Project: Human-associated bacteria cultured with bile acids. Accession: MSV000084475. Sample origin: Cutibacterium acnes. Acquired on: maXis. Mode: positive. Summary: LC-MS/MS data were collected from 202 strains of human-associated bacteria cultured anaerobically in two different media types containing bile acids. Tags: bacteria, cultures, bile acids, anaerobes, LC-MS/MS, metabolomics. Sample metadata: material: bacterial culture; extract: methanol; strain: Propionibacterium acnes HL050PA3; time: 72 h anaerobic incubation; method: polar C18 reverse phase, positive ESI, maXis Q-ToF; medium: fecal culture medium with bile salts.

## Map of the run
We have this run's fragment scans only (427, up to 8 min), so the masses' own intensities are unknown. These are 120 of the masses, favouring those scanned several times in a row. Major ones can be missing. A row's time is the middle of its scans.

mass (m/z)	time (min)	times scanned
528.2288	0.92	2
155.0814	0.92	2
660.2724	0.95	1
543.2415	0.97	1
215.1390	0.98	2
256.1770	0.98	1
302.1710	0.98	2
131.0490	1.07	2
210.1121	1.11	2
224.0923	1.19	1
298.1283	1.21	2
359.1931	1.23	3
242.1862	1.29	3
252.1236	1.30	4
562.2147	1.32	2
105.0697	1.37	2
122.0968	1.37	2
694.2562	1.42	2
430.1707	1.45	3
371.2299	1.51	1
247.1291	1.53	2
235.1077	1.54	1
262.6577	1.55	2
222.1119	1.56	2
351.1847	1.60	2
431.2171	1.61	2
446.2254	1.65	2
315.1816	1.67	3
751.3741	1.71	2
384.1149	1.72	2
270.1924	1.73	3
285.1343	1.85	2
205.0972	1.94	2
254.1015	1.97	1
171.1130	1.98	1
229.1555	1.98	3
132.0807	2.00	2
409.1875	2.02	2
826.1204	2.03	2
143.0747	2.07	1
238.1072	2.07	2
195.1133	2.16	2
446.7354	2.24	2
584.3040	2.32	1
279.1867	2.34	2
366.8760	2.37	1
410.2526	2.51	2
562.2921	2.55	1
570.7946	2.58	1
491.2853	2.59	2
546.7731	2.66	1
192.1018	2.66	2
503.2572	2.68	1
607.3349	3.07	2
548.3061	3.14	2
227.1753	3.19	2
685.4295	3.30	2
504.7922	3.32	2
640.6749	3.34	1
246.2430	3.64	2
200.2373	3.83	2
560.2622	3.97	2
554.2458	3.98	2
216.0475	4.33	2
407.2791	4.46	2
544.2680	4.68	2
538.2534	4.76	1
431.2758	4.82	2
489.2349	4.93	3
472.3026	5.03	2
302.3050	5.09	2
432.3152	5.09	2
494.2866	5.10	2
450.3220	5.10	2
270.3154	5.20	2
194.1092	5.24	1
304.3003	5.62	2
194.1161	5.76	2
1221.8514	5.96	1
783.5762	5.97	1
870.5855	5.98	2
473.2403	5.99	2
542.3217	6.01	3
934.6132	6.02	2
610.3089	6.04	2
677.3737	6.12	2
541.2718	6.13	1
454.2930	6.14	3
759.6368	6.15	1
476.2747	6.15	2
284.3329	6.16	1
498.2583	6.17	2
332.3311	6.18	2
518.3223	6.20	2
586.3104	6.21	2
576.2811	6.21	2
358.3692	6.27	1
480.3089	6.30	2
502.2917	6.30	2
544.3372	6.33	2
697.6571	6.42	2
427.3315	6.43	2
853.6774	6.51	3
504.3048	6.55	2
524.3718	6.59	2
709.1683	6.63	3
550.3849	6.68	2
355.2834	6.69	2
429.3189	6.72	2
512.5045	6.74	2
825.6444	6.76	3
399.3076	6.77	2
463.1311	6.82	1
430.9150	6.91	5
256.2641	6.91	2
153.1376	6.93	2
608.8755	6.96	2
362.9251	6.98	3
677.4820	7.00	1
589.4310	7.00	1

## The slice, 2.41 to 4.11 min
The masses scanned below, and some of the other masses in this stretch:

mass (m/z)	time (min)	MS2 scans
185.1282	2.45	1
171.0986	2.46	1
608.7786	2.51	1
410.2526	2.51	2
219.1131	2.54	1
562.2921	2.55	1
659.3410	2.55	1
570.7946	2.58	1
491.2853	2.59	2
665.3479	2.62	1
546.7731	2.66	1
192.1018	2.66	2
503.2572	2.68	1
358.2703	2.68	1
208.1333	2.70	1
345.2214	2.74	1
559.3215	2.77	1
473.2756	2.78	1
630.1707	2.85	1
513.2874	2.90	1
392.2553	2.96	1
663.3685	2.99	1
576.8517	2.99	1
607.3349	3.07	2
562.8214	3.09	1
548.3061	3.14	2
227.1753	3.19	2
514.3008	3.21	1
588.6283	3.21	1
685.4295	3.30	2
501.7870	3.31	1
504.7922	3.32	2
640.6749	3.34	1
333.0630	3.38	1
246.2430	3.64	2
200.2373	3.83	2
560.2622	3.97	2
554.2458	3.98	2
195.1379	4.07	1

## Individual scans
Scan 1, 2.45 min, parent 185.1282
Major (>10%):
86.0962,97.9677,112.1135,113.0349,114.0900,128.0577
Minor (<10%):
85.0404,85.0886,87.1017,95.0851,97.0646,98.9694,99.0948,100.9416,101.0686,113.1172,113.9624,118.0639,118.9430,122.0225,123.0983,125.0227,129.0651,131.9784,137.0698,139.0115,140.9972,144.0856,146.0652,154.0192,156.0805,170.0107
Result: Composition C9H17N2O2+; not identified further. Confidence 0.96.
Fragment ions:
  m/z 137.0698 C7H9N2O+
  m/z 113.0349 C4H5N2O2+ (C5H12 lost)
  m/z 97.0646 C6H9O+ (C3H8N2O lost)
  m/z 95.0851 C7H11+ (C2H6N2O2 lost)
  m/z 86.0962 C5H12N+ (C4H5NO2 lost)

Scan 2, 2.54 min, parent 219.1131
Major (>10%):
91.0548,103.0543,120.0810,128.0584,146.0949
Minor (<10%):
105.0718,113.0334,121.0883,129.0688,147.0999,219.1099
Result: C12H15N2O2+; most likely C12H14N2O2 as [M+H]+. No structure assigned. Confidence 0.97.
Fragment ions:
  m/z 129.0688 C10H9+ (C2H6N2O2 lost)
  m/z 120.0810 C8H10N+ (C4H5NO2 lost)
  m/z 103.0543 C8H7+
  m/z 91.0548 C7H7+
Chance of each structure for C12H14N2O2 [M+H]+:
  Cyclo(L-Phe-Ala), CC1NC(=O)C(Cc2ccccc2)NC1=O (0.45)
  not listed (0.55)

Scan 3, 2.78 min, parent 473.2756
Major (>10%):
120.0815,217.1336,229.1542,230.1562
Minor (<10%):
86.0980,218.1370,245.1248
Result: Composition C25H37N4O5+; not identified further. Confidence 1.00.
Fragment ions:
  m/z 245.1248 C9H17N4O4+
  m/z 229.1542 C11H21N2O3+
  m/z 217.1336 C13H17N2O+
  m/z 120.0815 C8H10N+

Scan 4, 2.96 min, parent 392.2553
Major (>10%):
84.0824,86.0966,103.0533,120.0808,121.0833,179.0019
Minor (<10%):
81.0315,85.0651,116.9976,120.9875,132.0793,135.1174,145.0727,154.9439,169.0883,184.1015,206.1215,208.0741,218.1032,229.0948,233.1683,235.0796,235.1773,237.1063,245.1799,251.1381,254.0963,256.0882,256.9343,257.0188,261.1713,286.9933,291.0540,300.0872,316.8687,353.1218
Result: [M+H]+ of C21H33N3O4; a weak lead is Leu-Phe-Leu, CC(C)CC(N)C(=O)NC(Cc1ccccc1)C(=O)NC(CC(C)C)C(=O)O or something close to it. Confidence 0.50.
Fragment ions:
  m/z 251.1381 C13H19N2O3+
  m/z 135.1174 C10H15+
  m/z 120.0808 C8H10N+
  m/z 103.0533 C8H7+
  m/z 86.0966 C5H12N+
  m/z 85.0651 C5H9O+
Chance of each structure for C21H33N3O4 [M+H]+:
  Leu-Phe-Leu, CC(C)CC(N)C(=O)NC(Cc1ccccc1)C(=O)NC(CC(C)C)C(=O)O (0.15)
  Phe-Ile-Ile, CCC(C)C(NC(=O)C(NC(=O)C(N)Cc1ccccc1)C(C)CC)C(=O)O (0.09)
  Phe-Leu-Ile, CCC(C)C(NC(=O)C(CC(C)C)NC(=O)C(N)Cc1ccccc1)C(=O)O (0.09)
  Ile-Phe-Leu, CCC(C)C(N)C(=O)NC(Cc1ccccc1)C(=O)NC(CC(C)C)C(=O)O (0.08)
  Phe-Leu-Leu, CC(C)CC(NC(=O)C(CC(C)C)NC(=O)C(N)Cc1ccccc1)C(=O)O (0.07)
  not listed (0.52)

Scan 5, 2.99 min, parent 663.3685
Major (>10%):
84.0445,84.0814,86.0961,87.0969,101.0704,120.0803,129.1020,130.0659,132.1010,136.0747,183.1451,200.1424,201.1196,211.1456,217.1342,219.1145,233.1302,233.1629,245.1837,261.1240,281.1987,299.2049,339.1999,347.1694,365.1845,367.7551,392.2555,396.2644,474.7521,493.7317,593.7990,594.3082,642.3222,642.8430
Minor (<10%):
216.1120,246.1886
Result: Fragments with one fitting formula: 130.0659 C9H8N+, 120.0803 C8H10N+, 101.0704 C4H9N2O+, 86.0961 C5H12N+, 84.0814 C5H10N+, 84.0445 C4H6NO+. Possible markers: 120.0803 (phenylalanine immonium), 86.0961 (leucine or isoleucine immonium), 84.0814 (lysine or pipecolate immonium). No formula scored well. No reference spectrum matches.

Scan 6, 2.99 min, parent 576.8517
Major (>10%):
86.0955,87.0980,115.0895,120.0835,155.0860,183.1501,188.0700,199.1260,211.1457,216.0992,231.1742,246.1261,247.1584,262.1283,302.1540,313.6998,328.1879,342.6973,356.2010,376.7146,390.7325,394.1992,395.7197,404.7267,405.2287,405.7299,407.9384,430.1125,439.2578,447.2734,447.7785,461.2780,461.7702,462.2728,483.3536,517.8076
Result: Fragments with one fitting formula: 155.0860 C12H11+, 86.0955 C5H12N+. Possible markers: 86.0955 (leucine or isoleucine immonium). No formula scored well. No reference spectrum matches.

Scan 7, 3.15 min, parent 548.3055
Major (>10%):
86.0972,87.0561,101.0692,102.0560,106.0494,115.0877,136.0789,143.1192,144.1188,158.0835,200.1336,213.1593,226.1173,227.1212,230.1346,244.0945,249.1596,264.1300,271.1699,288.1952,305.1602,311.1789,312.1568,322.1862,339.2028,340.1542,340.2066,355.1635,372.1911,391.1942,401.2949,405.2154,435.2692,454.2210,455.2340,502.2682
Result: Fragments with one fitting formula: 106.0494 C3H8NO3+, 86.0972 C5H12N+. Possible markers: 86.0972 (leucine or isoleucine immonium). No formula scored well. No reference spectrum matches.

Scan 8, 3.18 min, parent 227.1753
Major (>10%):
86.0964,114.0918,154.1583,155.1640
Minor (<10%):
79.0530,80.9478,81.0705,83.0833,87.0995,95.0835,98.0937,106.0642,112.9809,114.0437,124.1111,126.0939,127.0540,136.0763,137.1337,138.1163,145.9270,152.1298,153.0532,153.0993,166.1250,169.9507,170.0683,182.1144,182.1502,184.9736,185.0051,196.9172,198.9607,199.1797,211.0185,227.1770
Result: Composition C12H23N2O2+; not identified further. This scan alone may not settle the call. Confidence 0.97.
Fragment ions:
  m/z 227.1770 C12H23N2O2+ (precursor)
  m/z 199.1797 C11H23N2O+ (CO lost)
  m/z 154.1583 C10H20N+ (C2H3NO2 lost)
  m/z 124.1111 C8H14N+
  m/z 114.0918 C6H12NO+
  m/z 106.0642 C7H8N+
  m/z 86.0964 C5H12N+
  m/z 81.0705 C6H9+
Chance of each structure:
  Leucylleucine, CC(C)CC(N)C(=O)NC(CC(C)C)C(=O)O as [M+H-H2O]+ (0.10)
  Cyclo(L-leucyl-leucyl), CC(C)CC1NC(=O)C(CC(C)C)NC1=O as [M+H]+ (0.06)
  Cyclo-(Leu-Ile), CCC(C)C1N=C(O)C(CC(C)C)N=C1O as [M+H]+ (0.05)
  not listed (0.79)

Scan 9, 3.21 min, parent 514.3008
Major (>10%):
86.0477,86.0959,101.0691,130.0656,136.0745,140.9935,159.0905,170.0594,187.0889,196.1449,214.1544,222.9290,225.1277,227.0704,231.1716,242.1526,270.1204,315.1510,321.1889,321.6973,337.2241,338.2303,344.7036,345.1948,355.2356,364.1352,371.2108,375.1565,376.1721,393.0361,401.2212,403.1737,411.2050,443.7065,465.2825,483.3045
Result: Fragments with one fitting formula: 130.0656 C9H8N+, 86.0959 C5H12N+. Possible markers: 130.0656 (indole methylene), 86.0959 (leucine or isoleucine immonium). No formula scored well. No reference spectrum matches.

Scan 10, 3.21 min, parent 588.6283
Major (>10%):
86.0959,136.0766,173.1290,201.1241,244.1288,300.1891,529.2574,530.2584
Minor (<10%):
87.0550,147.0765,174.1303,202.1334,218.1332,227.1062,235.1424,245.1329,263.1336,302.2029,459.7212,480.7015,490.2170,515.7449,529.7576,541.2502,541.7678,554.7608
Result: Fragments with one fitting formula: 147.0765 C5H11N2O3+, 87.0550 C3H7N2O+, 86.0959 C5H12N+. No formula scored well. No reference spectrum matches.

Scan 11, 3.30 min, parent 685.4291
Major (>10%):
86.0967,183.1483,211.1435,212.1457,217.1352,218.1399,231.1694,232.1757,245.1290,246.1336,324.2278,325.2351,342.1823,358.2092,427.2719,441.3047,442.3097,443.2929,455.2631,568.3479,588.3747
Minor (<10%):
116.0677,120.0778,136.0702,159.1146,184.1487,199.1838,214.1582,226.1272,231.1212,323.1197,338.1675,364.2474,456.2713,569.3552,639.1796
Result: C36H57N6O7+; most likely C36H56N6O7 as [M+H]+. No structure assigned. Confidence 0.94.
Fragment ions:
  m/z 588.3747 C31H50N5O6+ (C5H7NO lost)
  m/z 569.3552 C33H49N2O6+
  m/z 568.3479 C31H46N5O5+
  m/z 456.2713 C22H38N3O7+
  m/z 443.2929 C31H39O2+
  m/z 442.3097 C31H40NO+
  m/z 358.2092 C15H28N5O5+
  m/z 338.1675 C11H24N5O7+
  m/z 324.2278 C17H30N3O3+
  m/z 245.1290 C14H17N2O2+
  m/z 231.1694 C11H23N2O3+
  m/z 214.1582 C15H20N+
  m/z 211.1435 C11H19N2O2+
  m/z 183.1483 C10H19N2O+
  m/z 86.0967 C5H12N+

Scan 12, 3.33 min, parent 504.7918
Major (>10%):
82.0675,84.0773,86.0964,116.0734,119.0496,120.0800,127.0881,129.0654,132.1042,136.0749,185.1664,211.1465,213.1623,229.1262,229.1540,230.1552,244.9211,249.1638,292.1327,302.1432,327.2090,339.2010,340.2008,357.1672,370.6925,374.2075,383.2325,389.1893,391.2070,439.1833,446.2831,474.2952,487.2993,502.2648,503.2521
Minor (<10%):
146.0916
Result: Fragments with one fitting formula: 146.0916 C5H12N3O2+, 129.0654 C5H9N2O2+, 120.0800 C8H10N+, 86.0964 C5H12N+. Possible markers: 120.0800 (phenylalanine immonium), 86.0964 (leucine or isoleucine immonium). No formula scored well. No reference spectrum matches.

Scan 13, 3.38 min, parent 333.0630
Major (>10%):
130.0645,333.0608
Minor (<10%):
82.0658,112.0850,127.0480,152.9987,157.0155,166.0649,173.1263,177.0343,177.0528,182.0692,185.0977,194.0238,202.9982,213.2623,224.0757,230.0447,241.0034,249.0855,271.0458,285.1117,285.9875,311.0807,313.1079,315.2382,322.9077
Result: [M+Na]+ of C12H14N4O4S; best candidate, uncertain: Sulfadimethoxine, COc1cc(NS(=O)(=O)c2ccc(N)cc2)nc(OC)n1. This ion alone may not settle the call. Confidence 0.51.
Fragment ions:
  m/z 333.0608 C12H14N4NaO4S+ (precursor)
  m/z 182.0692 C9H9N3Na+
  m/z 177.0528 C8H10NaO3+
  m/z 177.0343 C8H10NaOS+
  m/z 130.0645 C9H8N+
  m/z 127.0480 C3H8N2NaO2+
  m/z 82.0658 C5H8N+

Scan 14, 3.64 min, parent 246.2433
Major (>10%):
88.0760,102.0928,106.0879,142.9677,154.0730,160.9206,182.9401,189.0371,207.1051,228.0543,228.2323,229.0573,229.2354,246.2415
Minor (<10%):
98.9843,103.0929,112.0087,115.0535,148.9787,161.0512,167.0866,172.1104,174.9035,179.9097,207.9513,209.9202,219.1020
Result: Composition C14H32NO2+; not identified further.

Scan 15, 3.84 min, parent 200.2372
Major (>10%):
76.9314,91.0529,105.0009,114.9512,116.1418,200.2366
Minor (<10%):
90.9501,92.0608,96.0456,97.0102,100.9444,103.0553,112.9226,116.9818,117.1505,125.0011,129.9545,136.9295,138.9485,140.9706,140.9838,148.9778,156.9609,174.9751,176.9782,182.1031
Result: Ion formula probably C13H30N+. Some main peaks are unassigned, so the spectrum may be mixed.

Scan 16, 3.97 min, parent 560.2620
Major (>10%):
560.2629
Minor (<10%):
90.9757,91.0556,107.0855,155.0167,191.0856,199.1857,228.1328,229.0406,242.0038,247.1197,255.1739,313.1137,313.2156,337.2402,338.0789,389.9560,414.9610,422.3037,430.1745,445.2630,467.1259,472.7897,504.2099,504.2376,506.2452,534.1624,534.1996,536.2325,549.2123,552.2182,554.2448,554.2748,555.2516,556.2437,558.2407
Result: Fragments with one fitting formula: 107.0855 C8H11+. No formula scored well. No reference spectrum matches.

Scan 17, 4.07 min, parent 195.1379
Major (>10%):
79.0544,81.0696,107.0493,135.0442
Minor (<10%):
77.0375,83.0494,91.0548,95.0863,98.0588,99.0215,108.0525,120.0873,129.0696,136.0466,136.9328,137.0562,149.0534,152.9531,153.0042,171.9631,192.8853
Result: Composition C12H19O2+; not identified further. This scan alone may not settle the call.

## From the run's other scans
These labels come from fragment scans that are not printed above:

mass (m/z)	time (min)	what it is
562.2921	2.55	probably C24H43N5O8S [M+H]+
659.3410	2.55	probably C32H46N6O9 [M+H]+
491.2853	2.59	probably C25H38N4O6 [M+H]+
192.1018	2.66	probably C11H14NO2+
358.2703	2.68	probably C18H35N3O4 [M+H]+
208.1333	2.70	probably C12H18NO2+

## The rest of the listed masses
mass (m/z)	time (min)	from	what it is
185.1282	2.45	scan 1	C9H17N2O2+
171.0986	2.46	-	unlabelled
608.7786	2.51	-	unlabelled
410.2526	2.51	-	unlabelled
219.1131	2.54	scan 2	probably C12H14N2O2 [M+H]+
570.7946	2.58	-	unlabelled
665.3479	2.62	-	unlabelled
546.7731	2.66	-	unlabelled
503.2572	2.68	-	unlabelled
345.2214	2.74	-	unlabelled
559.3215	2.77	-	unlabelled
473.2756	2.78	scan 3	C25H37N4O5+
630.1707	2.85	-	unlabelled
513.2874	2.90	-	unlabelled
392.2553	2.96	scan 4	tentatively Leu-Phe-Leu or an isomer, C21H33N3O4 [M+H]+
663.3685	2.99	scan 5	unlabelled
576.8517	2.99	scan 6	unlabelled
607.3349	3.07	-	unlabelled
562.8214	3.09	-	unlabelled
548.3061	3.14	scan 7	unlabelled
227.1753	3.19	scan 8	probably C12H23N2O2+
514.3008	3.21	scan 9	unlabelled
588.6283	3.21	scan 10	unlabelled
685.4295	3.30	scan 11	probably C36H56N6O7 [M+H]+
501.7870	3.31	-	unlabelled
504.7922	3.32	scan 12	unlabelled
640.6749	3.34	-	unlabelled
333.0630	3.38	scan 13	tentatively Sulfadimethoxine, C12H14N4O4S [M+Na]+, often an added standard
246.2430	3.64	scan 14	probably C14H32NO2+
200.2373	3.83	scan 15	tentatively C13H30N+ (the spectrum may be mixed)
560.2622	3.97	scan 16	unlabelled
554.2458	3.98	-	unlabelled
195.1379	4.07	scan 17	probably C12H19O2+